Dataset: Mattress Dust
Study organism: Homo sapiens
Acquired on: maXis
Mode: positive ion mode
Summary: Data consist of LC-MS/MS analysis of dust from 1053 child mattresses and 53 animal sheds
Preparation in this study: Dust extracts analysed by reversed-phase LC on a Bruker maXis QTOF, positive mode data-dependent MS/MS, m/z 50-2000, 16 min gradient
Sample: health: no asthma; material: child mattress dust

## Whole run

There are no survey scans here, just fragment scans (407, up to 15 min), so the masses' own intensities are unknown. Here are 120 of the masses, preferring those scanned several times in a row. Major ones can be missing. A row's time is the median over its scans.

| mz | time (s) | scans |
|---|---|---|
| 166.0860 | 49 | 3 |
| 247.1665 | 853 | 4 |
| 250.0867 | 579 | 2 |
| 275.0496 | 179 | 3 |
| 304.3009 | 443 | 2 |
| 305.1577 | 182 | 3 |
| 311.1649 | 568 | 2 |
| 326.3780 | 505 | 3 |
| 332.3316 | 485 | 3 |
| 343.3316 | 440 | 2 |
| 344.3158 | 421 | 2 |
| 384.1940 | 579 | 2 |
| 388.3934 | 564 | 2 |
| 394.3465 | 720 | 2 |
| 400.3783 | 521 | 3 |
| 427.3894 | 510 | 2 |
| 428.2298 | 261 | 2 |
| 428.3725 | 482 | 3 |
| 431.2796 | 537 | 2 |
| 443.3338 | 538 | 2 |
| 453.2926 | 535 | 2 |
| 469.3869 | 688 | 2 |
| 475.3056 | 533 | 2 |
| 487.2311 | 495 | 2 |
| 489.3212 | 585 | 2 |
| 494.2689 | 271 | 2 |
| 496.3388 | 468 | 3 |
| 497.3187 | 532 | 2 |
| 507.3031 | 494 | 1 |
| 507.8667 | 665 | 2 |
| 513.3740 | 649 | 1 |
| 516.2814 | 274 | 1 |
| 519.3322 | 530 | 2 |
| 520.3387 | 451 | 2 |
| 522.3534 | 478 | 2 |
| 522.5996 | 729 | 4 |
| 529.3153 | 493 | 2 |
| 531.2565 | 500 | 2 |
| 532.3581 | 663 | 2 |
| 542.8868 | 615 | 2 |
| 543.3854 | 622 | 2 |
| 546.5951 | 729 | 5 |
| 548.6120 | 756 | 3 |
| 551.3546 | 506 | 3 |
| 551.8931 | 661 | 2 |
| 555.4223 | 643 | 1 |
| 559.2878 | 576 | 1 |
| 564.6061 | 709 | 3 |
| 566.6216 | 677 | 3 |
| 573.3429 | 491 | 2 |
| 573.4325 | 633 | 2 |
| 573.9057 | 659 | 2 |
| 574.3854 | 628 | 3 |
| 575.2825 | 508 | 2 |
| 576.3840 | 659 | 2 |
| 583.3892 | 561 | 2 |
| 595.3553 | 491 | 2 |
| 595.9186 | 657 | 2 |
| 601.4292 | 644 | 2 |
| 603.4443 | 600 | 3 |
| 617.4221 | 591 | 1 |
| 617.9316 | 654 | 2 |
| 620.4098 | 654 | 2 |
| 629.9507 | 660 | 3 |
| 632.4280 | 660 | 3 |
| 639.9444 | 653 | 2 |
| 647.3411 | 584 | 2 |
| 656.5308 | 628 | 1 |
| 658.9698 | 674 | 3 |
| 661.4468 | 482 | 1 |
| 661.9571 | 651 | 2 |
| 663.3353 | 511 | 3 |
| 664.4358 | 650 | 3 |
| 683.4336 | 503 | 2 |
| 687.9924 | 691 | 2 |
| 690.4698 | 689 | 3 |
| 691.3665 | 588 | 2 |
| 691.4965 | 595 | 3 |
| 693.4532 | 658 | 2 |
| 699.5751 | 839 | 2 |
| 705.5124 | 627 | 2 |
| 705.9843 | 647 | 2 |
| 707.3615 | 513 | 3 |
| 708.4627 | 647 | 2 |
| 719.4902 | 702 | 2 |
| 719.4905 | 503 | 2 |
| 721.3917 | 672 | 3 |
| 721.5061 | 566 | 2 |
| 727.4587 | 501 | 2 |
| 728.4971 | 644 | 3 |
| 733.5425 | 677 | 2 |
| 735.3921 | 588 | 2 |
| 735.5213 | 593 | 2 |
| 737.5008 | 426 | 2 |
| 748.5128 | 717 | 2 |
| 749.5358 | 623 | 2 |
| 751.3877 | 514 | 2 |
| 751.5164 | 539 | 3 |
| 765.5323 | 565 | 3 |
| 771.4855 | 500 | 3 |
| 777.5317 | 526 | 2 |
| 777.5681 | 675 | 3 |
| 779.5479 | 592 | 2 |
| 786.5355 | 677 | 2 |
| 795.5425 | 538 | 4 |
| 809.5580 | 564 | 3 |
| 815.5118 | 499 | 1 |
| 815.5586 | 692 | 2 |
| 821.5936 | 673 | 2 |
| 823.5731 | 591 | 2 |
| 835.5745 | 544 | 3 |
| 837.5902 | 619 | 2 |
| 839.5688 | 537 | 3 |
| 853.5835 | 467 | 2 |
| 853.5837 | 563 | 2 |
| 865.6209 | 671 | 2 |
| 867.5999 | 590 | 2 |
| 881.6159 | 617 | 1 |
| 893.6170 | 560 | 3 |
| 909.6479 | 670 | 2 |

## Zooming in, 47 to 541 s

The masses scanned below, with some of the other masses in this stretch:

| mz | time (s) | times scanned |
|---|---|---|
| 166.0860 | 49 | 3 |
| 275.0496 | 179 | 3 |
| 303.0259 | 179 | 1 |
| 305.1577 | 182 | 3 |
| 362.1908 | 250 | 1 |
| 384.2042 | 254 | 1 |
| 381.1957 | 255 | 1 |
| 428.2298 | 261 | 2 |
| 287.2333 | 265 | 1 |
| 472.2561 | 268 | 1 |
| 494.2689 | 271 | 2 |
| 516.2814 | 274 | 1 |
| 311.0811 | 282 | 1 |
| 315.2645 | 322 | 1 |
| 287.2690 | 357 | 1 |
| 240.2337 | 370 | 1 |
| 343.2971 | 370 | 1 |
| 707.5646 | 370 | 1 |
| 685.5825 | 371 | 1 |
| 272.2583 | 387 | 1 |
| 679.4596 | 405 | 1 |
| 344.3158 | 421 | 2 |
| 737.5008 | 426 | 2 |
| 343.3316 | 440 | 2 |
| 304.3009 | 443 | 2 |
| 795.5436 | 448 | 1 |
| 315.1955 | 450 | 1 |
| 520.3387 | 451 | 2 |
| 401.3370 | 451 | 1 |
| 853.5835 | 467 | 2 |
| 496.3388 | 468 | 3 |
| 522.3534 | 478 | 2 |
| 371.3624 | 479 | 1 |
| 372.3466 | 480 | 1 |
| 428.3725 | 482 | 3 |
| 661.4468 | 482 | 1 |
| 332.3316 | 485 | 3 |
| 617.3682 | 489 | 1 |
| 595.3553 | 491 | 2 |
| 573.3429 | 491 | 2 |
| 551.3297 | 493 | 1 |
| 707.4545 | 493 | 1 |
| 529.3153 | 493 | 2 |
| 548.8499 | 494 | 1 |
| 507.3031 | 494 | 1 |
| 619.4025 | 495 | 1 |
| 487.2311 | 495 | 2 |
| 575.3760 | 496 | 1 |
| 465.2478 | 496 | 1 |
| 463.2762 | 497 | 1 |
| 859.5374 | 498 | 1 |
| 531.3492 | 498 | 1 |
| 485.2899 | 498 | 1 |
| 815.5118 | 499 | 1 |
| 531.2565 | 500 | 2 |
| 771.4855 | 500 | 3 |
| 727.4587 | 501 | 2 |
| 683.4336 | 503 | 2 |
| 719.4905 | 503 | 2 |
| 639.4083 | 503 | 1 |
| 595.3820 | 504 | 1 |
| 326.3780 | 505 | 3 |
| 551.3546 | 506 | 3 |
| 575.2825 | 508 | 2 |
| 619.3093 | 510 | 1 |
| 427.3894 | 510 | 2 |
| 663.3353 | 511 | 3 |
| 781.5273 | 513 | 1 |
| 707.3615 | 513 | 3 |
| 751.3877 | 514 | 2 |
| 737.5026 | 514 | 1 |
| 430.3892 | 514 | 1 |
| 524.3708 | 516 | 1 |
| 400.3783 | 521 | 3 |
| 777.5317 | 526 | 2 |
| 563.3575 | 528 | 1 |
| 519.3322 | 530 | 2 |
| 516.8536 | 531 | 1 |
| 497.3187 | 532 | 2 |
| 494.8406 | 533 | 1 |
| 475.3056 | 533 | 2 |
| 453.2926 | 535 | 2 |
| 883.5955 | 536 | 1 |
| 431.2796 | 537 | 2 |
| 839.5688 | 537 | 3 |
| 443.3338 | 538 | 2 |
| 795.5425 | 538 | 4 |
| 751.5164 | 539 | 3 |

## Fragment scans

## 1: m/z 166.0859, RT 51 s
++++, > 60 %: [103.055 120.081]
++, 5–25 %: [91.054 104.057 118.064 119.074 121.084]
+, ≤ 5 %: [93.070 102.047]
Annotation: Tentatively Phenylalanine, NC(Cc1ccccc1)C(=O)O (C9H11NO2, [M+H]+).
Possible structures for C9H11NO2 [M+H]+ (probability): Phenylalanine, NC(Cc1ccccc1)C(=O)O, p=67% | not listed, p=33%
Fragment ions: 120.081: C8H10N+ (CH2O2 lost) | 118.064: C8H8N+ (CH4O2 lost) | 103.055: C8H7+ (CH5NO2 lost) | 91.054: C7H7+ (C2H5NO2 lost)

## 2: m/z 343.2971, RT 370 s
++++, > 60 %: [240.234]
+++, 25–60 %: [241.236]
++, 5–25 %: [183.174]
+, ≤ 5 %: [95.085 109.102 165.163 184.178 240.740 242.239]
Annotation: Composition C19H39N2O3+; not identified further. Class: Carboxylic acids and derivatives.
Fragment ions: 240.234: C15H30NO+ (C4H9NO2 lost) | 183.174: C12H23O+ (C7H16N2O2 lost)

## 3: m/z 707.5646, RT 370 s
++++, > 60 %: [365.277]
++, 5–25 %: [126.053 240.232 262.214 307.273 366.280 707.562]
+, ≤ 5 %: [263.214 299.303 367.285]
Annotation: Composition C38H76N4NaO6+; not identified further. Class: Carboxylic acids and derivatives.
Fragment ions: 707.562: C38H76N4NaO6+ precursor | 240.232: C15H30NO+

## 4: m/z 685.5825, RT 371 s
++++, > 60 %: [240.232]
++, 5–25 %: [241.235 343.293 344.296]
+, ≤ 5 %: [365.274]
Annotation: Composition C38H77N4O6+; not identified further.
Fragment ions: 365.274: C16H37N4O5+ | 343.293: C19H39N2O3+ | 240.232: C15H30NO+

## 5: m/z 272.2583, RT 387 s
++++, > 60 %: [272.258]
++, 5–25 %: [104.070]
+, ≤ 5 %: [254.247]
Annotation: Likely 2-(Dodecyldimethylammonio)acetate, CCCCCCCCCCCC[N+](C)(C)CC(=O)[O-] or a close isomer (C16H33NO2, [M+H]+). Class: Carboxylic acids and derivatives.
Fragment ions: 272.258: C16H34NO2+ precursor | 254.247: C16H32NO+ (H2O lost) | 104.070: C4H10NO2+ (C12H24 lost)

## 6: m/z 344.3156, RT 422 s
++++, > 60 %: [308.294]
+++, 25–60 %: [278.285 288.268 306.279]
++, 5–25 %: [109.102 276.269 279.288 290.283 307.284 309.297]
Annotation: Likely formula C20H41NO3 ([M+H]+, ion C20H42NO3+).
Fragment ions: 308.294: C20H38NO+ (2 H2O lost) | 290.283: C20H36N+ (3 H2O lost) | 278.285: C19H36N+ | 276.269: C19H34N+ | 109.102: C8H13+

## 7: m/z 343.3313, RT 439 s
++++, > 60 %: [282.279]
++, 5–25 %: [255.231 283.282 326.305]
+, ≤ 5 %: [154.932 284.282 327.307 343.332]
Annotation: Likely formula C20H42N2O2 ([M+H]+, ion C20H43N2O2+).
Fragment ions: 343.332: C20H43N2O2+ precursor | 326.305: C20H40NO2+ (NH3 lost) | 282.279: C18H36NO+ (C2H7NO lost) | 255.231: C16H31O2+ (C4H12N2 lost)

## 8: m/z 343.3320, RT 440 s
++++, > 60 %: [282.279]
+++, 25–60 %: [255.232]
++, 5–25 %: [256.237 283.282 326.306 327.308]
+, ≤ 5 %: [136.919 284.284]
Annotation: Likely formula C20H42N2O2 ([M+H]+, ion C20H43N2O2+).
Fragment ions: 326.306: C20H40NO2+ (NH3 lost) | 282.279: C18H36NO+ (C2H7NO lost) | 255.232: C16H31O2+ (C4H12N2 lost)

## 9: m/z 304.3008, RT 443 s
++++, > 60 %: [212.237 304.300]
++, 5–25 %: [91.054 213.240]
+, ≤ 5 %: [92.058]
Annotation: Benzododecinium, CCCCCCCCCCCC[N+](C)(C)Cc1ccccc1 or a close isomer (C21H38N, [M]+). Class: Benzene and substituted derivatives.
Fragment ions: 304.300: C21H38N+ precursor | 212.237: C14H30N+ (C7H8 lost) | 91.054: C7H7+

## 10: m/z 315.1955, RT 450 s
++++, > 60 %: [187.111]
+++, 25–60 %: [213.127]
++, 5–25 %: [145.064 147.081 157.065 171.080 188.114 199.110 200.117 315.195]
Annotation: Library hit: 1,4a-dimethyl-9-oxo-7-propan-2-yl-3,4,10,10a-tetrahydro-2H-phenanthrene-1-carboxylic acid; C20H26O3; [M+H]+; CC(C)c1ccc2c(c1)C(=O)CC1C(C)(C(=O)O)CCCC21C.
Fragment ions: 315.195: C20H27O3+ precursor | 213.127: C15H17O+ (C5H10O2 lost) | 199.110: C14H15O+ (C6H12O2 lost) | 187.111: C13H15O+ (C7H12O2 lost) | 171.080: C12H11O+ (C8H16O2 lost) | 157.065: C11H9O+ (C9H18O2 lost) | 147.081: C10H11O+ (C10H16O2 lost) | 145.064: C10H9O+ (C10H18O2 lost)

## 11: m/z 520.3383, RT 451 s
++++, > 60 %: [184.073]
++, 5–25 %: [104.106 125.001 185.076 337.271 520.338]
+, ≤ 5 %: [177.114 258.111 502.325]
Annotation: Lipid: LPC 18:2 (C26H50NO7P, [M+H]+). The chain is known only by its carbons and double bonds.
Fragment ions: 520.338: C26H51NO7P+ precursor | 337.271: C21H37O3+ (C5H14NO4P lost) | 125.001: C2H6O4P+ | 104.106: C5H14NO+

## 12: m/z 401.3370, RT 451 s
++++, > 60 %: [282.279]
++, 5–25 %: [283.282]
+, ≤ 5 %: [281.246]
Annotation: [M+H]+ of C22H44N2O4; a weak lead is CCCCCCCCCCCCCCCC(=O)NCCN(CCO)CC(=O)O or something close to it. Class: Carboxylic acids and derivatives.
Fragment ions: 282.279: C18H36NO+ (C4H9NO3 lost)

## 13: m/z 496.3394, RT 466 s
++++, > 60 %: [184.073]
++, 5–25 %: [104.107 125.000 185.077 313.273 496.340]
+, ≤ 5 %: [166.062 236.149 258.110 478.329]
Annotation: Lipid: LPC 16:0 (C24H50NO7P, [M+H]+). The spectrum gives chain length, not branching or attachment site.
Fragment ions: 496.340: C24H51NO7P+ precursor | 478.329: C24H49NO6P+ (H2O lost) | 313.273: C19H37O3+ (C5H14NO4P lost) | 125.000: C2H6O4P+ | 104.107: C5H14NO+

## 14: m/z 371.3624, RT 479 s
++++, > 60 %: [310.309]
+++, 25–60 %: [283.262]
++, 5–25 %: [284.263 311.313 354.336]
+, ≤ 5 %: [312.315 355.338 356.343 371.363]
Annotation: Likely formula C22H46N2O2 ([M+H]+, ion C22H47N2O2+).
Fragment ions: 371.363: C22H47N2O2+ precursor | 354.336: C22H44NO2+ (NH3 lost) | 310.309: C20H40NO+ (C2H7NO lost) | 283.262: C18H35O2+ (C4H12N2 lost)

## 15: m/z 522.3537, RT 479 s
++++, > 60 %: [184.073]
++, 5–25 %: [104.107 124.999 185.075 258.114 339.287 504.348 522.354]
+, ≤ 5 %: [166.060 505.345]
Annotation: lysophosphatidylcholine; LPC 18:1; C26H52NO7P; [M+H]+.
Fragment ions: 522.354: C26H53NO7P+ precursor | 504.348: C26H51NO6P+ (H2O lost) | 339.287: C21H39O3+ (C5H14NO4P lost) | 184.073: C5H15NO4P+ | 124.999: C2H6O4P+ | 104.107: C5H14NO+

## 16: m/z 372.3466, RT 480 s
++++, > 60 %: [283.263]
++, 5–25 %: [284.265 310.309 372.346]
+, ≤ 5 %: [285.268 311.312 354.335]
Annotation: Likely formula C22H45NO3 ([M+H]+, ion C22H46NO3+).
Possible structures for C22H46NO3 [M]+ (probability): 2-hexadecanoyloxyethyl-(2-hydroxyethyl)-dimethylazanium, CCCCCCCCCCCCCCCC(=O)OCC[N+](C)(C)CCO, p=11% | not listed, p=89%
Fragment ions: 372.346: C22H46NO3+ precursor | 310.309: C20H40NO+ (C2H6O2 lost) | 283.263: C18H35O2+ (C4H11NO lost)

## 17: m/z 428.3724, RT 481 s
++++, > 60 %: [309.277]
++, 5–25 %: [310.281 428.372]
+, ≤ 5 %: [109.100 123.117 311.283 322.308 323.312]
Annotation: [M]+ of C25H50NO4; a weak lead is CCCCCCCCC=CCCCCCCCC(=O)OCC[N+](C)(CCO)CCO or something close to it.
Fragment ions: 428.372: C25H50NO4+ precursor | 309.277: C20H37O2+ (C5H13NO2 lost)

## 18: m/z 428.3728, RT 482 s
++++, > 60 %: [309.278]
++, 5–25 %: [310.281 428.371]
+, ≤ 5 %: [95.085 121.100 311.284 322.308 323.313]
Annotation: [M]+ of C25H50NO4; a weak lead is CCCCCCCCC=CCCCCCCCC(=O)OCC[N+](C)(CCO)CCO or something close to it.
Fragment ions: 428.371: C25H50NO4+ precursor | 309.278: C20H37O2+ (C5H13NO2 lost)

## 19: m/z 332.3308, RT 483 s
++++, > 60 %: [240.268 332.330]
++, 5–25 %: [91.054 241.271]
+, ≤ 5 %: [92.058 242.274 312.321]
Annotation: Benzyl-dimethyl-tetradecylammonium, CCCCCCCCCCCCCC[N+](C)(C)Cc1ccccc1 or a close isomer (C23H42N, [M]+). Class: Benzene and substituted derivatives.
Fragment ions: 332.330: C23H42N+ precursor | 240.268: C16H34N+ (C7H8 lost) | 91.054: C7H7+

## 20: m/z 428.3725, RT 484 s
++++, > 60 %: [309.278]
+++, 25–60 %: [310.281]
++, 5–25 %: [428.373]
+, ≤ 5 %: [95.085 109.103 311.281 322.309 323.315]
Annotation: [M]+ of C25H50NO4; a weak lead is CCCCCCCCC=CCCCCCCCC(=O)OCC[N+](C)(CCO)CCO or something close to it.
Fragment ions: 428.373: C25H50NO4+ precursor | 309.278: C20H37O2+ (C5H13NO2 lost)

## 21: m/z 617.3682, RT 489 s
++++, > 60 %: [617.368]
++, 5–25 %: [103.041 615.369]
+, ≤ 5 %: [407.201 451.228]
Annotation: Best ion formula, uncertain: C33H54NaO9+. Another ion of the same compound would help confirm this.

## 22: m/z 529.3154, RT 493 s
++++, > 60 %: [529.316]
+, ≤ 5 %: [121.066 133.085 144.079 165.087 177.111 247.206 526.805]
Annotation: Best ion formula, uncertain: C29H46NaO7+. Another ion of the same compound would help confirm this.
Fragment ions: 529.316: C29H46NaO7+ precursor | 247.206: C17H27O+ | 165.087: C8H14NaO2+ | 121.066: C8H9O+

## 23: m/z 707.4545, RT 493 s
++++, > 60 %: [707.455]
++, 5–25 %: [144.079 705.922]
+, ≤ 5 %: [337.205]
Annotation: Best ion formula, uncertain: C34H68NaO13+. A better scan would help confirm this.

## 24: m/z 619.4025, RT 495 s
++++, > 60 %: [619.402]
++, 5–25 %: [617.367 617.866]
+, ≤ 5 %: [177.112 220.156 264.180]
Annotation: Best ion formula, uncertain: C30H60NaO11+. Another ion of the same compound would help confirm this.

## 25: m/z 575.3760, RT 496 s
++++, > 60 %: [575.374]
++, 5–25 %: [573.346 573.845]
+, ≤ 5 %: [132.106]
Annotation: Best ion formula, uncertain: C28H56NaO10+. A better scan would help confirm this.

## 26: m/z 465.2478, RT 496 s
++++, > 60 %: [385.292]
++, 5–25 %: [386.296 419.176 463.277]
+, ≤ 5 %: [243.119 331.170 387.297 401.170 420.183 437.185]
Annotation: [M+Na]+ of C20H42O8S; a weak lead is CCCCCCCCCCCCOCCOCCOCCOCCOS(=O)(=O)O or something close to it.
Fragment ions: 385.292: C20H42NaO5+ (SO3 lost)

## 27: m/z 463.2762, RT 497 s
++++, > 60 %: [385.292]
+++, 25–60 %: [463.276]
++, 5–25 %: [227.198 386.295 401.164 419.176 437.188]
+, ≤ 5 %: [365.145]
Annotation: Formula candidates: C30H40O2P+ 0.09. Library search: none.

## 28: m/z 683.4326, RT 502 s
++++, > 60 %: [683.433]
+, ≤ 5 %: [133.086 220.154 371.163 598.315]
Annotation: [M+H]+ of C37H62O11, probably Dereplicator Identification - 26-deoxylaidlomycin, CCC(=O)OC(C(C)C(=O)O)C(C)C1OC2(CCC(C)(C3CCC(C)(C4OC(C5OC(C)(O)C(C)CC5C)CC4C)O3)O2)CC(O)C1C. A better scan would help confirm this.
Possible structures for C37H62O11 [M+H]+ (probability): Dereplicator Identification - 26-deoxylaidlomycin, CCC(=O)OC(C(C)C(=O)O)C(C)C1OC2(CCC(C)(C3CCC(C)(C4OC(C5OC(C)(O)C(C)CC5C)CC4C)O3)O2)CC(O)C1C, p=74% | not listed, p=26%
Fragment ions: 683.433: C37H63O11+ precursor | 371.163: C25H23O3+

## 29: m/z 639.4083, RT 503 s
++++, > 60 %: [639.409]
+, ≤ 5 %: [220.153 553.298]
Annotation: Tentatively Nonoxynol-9, CCCCCCCCCc1ccc(OCCOCCOCCOCCOCCOCCOCCOCCOCCO)cc1 (C33H60O10, [M+Na]+). A better scan would help confirm this.
Possible structures for C33H60O10 [M+Na]+ (probability): Nonoxynol-9, CCCCCCCCCc1ccc(OCCOCCOCCOCCOCCOCCOCCOCCOCCO)cc1, p=55% | CCCCCCCCCc1ccccc1OCCOCCOCCOCCOCCOCCOCCOCCOCCO, p=3% | not listed, p=42%
Fragment ions: 639.409: C33H60NaO10+ precursor | 553.298: C27H46NaO10+ (C6H14 lost)

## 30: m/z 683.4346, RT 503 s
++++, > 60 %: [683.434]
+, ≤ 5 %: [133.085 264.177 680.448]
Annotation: Best ion formula, uncertain: C37H63O11+. A better scan would help confirm this.

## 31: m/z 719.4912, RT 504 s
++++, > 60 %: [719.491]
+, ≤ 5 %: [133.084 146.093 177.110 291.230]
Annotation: Best ion formula, uncertain: C36H72NaO12+. Another ion of the same compound would help confirm this.
Fragment ions: 719.491: C36H72NaO12+ precursor | 133.084: C6H13O3+

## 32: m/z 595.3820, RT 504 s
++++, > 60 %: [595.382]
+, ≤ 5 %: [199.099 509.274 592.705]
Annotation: Best ion formula, uncertain: C33H55O9+. A better scan would help confirm this.

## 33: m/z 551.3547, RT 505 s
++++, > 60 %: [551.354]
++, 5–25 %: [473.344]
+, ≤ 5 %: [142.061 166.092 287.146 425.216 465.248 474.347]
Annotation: Best ion formula, uncertain: C29H52NaO8+.

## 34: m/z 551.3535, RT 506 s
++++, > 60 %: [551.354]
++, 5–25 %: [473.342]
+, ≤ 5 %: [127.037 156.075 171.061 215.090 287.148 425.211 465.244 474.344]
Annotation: Best ion formula, uncertain: C29H52NaO8+.

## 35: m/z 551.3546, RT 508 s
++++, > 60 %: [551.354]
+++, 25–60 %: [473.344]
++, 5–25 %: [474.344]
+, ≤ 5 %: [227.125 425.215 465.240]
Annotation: Best ion formula, uncertain: C29H52NaO8+.

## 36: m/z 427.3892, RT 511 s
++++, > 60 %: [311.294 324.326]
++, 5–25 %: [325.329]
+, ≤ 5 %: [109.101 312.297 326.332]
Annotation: [M+H]+ of C25H50N2O3; a weak lead is carboxymethyl-dimethyl-[3-(octadecanoylamino)propyl]azanium, CCCCCCCCCCCCCCCCCC(=O)NCCC[N+](C)(C)CC(=O)[O-] or something close to it.
Fragment ions: 324.326: C21H42NO+ (C4H9NO2 lost) | 311.294: C20H39O2+ (C5H12N2O lost)

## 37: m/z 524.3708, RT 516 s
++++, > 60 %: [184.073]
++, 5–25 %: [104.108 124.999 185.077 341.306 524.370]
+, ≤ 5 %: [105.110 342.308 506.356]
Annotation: Fragments are those of a lysophosphatidylcholine. Mass fits LPC 18:0, C26H54NO7P, as [M+H]+.
Fragment ions: 524.370: C26H55NO7P+ precursor | 506.356: C26H53NO6P+ (H2O lost) | 341.306: C21H41O3+ (C5H14NO4P lost) | 184.073: C5H15NO4P+ | 124.999: C2H6O4P+ | 104.108: C5H14NO+

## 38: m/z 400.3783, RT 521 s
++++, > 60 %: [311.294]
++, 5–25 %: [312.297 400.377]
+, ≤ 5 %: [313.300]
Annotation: [M]+ of C24H50NO3; a weak lead is 2-hydroxyethyl-dimethyl-(2-octadecanoyloxyethyl)azanium, CCCCCCCCCCCCCCCCCC(=O)OCC[N+](C)(C)CCO or something close to it.
Fragment ions: 400.377: C24H50NO3+ precursor | 311.294: C20H39O2+ (C4H11NO lost)

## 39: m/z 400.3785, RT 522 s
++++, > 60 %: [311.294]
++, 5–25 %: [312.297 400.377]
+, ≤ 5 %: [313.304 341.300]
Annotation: Likely formula C24H50NO3 ([M]+, ion C24H50NO3+).
Fragment ions: 400.377: C24H50NO3+ precursor | 311.294: C20H39O2+ (C4H11NO lost)

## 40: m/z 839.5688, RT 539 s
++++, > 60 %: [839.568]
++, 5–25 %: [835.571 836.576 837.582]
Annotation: Best ion formula, uncertain: C41H84NaO15+. A better scan would help confirm this.

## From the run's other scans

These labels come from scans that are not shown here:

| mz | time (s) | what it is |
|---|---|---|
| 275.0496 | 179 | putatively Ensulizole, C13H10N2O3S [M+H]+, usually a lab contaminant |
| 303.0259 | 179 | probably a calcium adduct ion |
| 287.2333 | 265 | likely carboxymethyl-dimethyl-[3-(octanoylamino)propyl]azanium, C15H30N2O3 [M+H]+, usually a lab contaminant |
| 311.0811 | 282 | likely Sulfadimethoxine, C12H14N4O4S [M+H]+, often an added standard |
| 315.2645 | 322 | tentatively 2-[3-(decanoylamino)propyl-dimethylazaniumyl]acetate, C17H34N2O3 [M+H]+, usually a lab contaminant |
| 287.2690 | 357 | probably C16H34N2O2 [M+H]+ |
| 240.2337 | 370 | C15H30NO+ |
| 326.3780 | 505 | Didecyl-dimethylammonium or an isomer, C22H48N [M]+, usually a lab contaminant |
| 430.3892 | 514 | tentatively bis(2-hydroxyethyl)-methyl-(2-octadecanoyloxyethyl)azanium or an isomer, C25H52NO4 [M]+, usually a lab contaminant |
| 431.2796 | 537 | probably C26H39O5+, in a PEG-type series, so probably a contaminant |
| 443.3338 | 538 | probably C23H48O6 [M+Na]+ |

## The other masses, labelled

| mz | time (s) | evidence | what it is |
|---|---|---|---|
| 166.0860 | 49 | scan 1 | tentatively Phenylalanine, C9H11NO2 [M+H]+ |
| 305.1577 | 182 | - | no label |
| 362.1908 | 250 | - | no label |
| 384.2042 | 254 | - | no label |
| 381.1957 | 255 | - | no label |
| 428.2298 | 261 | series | probably an ethoxylated polymer, in a series 44.026 Da apart in neutral mass |
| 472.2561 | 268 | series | probably an ethoxylated polymer, in a series 44.026 Da apart in neutral mass |
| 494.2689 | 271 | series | probably an ethoxylated polymer, in a series 44.026 Da apart in neutral mass |
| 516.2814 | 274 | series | probably an ethoxylated polymer, in a series 44.026 Da apart in neutral mass |
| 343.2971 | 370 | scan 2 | C19H39N2O3+ |
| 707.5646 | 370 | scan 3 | C38H76N4NaO6+ |
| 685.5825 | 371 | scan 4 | C38H77N4O6+ |
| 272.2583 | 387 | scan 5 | likely 2-(Dodecyldimethylammonio)acetate or an isomer, C16H33NO2 [M+H]+, usually a lab contaminant |
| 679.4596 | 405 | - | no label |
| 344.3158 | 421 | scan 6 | probably C20H41NO3 [M+H]+ |
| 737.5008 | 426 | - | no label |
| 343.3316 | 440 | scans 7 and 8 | probably C20H42N2O2 [M+H]+ |
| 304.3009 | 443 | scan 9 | Benzododecinium or an isomer, C21H38N [M]+, usually a lab contaminant |
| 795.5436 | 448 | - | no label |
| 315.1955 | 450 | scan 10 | putatively 1,4a-dimethyl-9-oxo-7-propan-2-yl-3,4,10,10a-tetrahydro-2H-phenanthrene-1-carboxylic acid, C20H26O3 [M+H]+ |
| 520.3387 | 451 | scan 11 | LPC 18:2, C26H50NO7P [M+H]+ |
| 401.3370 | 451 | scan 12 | tentatively CCCCCCCCCCCCCCCC(=O)NCCN(CCO)CC(=O)O or an isomer, C22H44N2O4 [M+H]+, usually a lab contaminant |
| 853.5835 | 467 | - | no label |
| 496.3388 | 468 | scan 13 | LPC 16:0, C24H50NO7P [M+H]+ |
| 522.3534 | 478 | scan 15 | LPC 18:1, C26H52NO7P [M+H]+ |
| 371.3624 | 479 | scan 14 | probably C22H46N2O2 [M+H]+ |
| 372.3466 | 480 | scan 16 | probably C22H45NO3 [M+H]+ |
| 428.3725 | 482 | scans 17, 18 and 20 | tentatively CCCCCCCCC=CCCCCCCCC(=O)OCC[N+](C)(CCO)CCO or an isomer, C25H50NO4 [M]+, usually a lab contaminant |
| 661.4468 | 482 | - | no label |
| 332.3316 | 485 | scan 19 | Benzyl-dimethyl-tetradecylammonium or an isomer, C23H42N [M]+, usually a lab contaminant |
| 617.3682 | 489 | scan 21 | tentatively C33H54NaO9+, in a PEG-type series, so probably a contaminant |
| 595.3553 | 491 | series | probably an ethoxylated polymer, in a series 44.026 Da apart in neutral mass |
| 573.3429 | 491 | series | probably an ethoxylated polymer, in a series 44.026 Da apart in neutral mass |
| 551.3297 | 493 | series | probably an ethoxylated polymer, in a series 44.026 Da apart in neutral mass |
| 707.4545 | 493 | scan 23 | tentatively C34H68NaO13+ |
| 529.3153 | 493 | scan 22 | tentatively C29H46NaO7+, in a PEG-type series, so probably a contaminant |
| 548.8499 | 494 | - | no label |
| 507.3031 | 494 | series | probably an ethoxylated polymer, in a series 44.026 Da apart in neutral mass |
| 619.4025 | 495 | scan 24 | tentatively C30H60NaO11+ |
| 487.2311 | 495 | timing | probably [M+2Na-H]+ of the molecule that gives 465.2478 (tentatively CCCCCCCCCCCCOCCOCCOCCOCCOS(=O)(=O)O or an isomer), usually a lab contaminant |
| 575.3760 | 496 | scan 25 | tentatively C28H56NaO10+ |
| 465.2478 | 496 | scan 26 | tentatively CCCCCCCCCCCCOCCOCCOCCOCCOS(=O)(=O)O or an isomer, C20H42O8S [M+Na]+, usually a lab contaminant |
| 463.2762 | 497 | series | probably an ethoxylated polymer, in a series 44.026 Da apart in neutral mass |
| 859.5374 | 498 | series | probably an ethoxylated polymer, in a series 44.026 Da apart in neutral mass |
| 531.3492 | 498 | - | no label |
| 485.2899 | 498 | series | probably an ethoxylated polymer, in a series 44.026 Da apart in neutral mass |
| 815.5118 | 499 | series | probably an ethoxylated polymer, in a series 44.026 Da apart in neutral mass |
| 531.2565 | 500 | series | probably an ethoxylated polymer, in a series 44.026 Da apart in neutral mass |
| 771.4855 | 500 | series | probably an ethoxylated polymer, in a series 44.026 Da apart in neutral mass |
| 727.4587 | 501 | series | probably an ethoxylated polymer, in a series 44.026 Da apart in neutral mass |
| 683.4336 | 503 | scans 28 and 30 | likely Dereplicator Identification - 26-deoxylaidlomycin, C37H62O11 [M+H]+, though it lies in a PEG-type series |
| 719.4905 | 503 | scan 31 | tentatively C36H72NaO12+ |
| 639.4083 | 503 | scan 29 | tentatively Nonoxynol-9, C33H60O10 [M+Na]+, usually a lab contaminant |
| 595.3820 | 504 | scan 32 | tentatively C33H55O9+, in a PEG-type series, so probably a contaminant |
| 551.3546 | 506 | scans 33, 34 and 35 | tentatively C29H52NaO8+, in a PEG-type series, so probably a contaminant |
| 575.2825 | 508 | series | probably an ethoxylated polymer, in a series 44.026 Da apart in neutral mass |
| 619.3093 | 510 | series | probably an ethoxylated polymer, in a series 44.026 Da apart in neutral mass |
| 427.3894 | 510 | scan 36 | tentatively carboxymethyl-dimethyl-[3-(octadecanoylamino)propyl]azanium or an isomer, C25H50N2O3 [M+H]+, usually a lab contaminant |
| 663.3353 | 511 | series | probably an ethoxylated polymer, in a series 44.026 Da apart in neutral mass |
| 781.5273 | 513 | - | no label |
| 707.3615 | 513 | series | probably an ethoxylated polymer, in a series 44.026 Da apart in neutral mass |
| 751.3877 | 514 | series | probably an ethoxylated polymer, in a series 44.026 Da apart in neutral mass |
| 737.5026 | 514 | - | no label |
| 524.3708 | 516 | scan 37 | LPC 18:0, C26H54NO7P [M+H]+ |
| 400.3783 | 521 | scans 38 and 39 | tentatively 2-hydroxyethyl-dimethyl-(2-octadecanoyloxyethyl)azanium or an isomer, C24H50NO3 [M]+, usually a lab contaminant |
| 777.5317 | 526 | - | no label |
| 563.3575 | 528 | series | probably an ethoxylated polymer, in a series 44.026 Da apart in neutral mass |
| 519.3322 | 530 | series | probably an ethoxylated polymer, in a series 44.026 Da apart in neutral mass |
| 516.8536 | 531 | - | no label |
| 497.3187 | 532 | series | probably an ethoxylated polymer, in a series 44.026 Da apart in neutral mass |
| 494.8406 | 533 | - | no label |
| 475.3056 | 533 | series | probably an ethoxylated polymer, in a series 44.026 Da apart in neutral mass |
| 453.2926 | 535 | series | probably an ethoxylated polymer, in a series 44.026 Da apart in neutral mass |
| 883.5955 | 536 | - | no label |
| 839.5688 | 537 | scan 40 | tentatively C41H84NaO15+ |
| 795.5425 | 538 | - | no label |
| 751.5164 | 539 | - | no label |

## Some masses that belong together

- At 496 s, 2 masses probably come from one molecule, tentatively CCCCCCCCCCCCOCCOCCOCCOCCOS(=O)(=O)O or an isomer (C20H42O8S), usually a lab contaminant: 465.2478 [M+Na]+ and 487.2311 [M+2Na-H]+.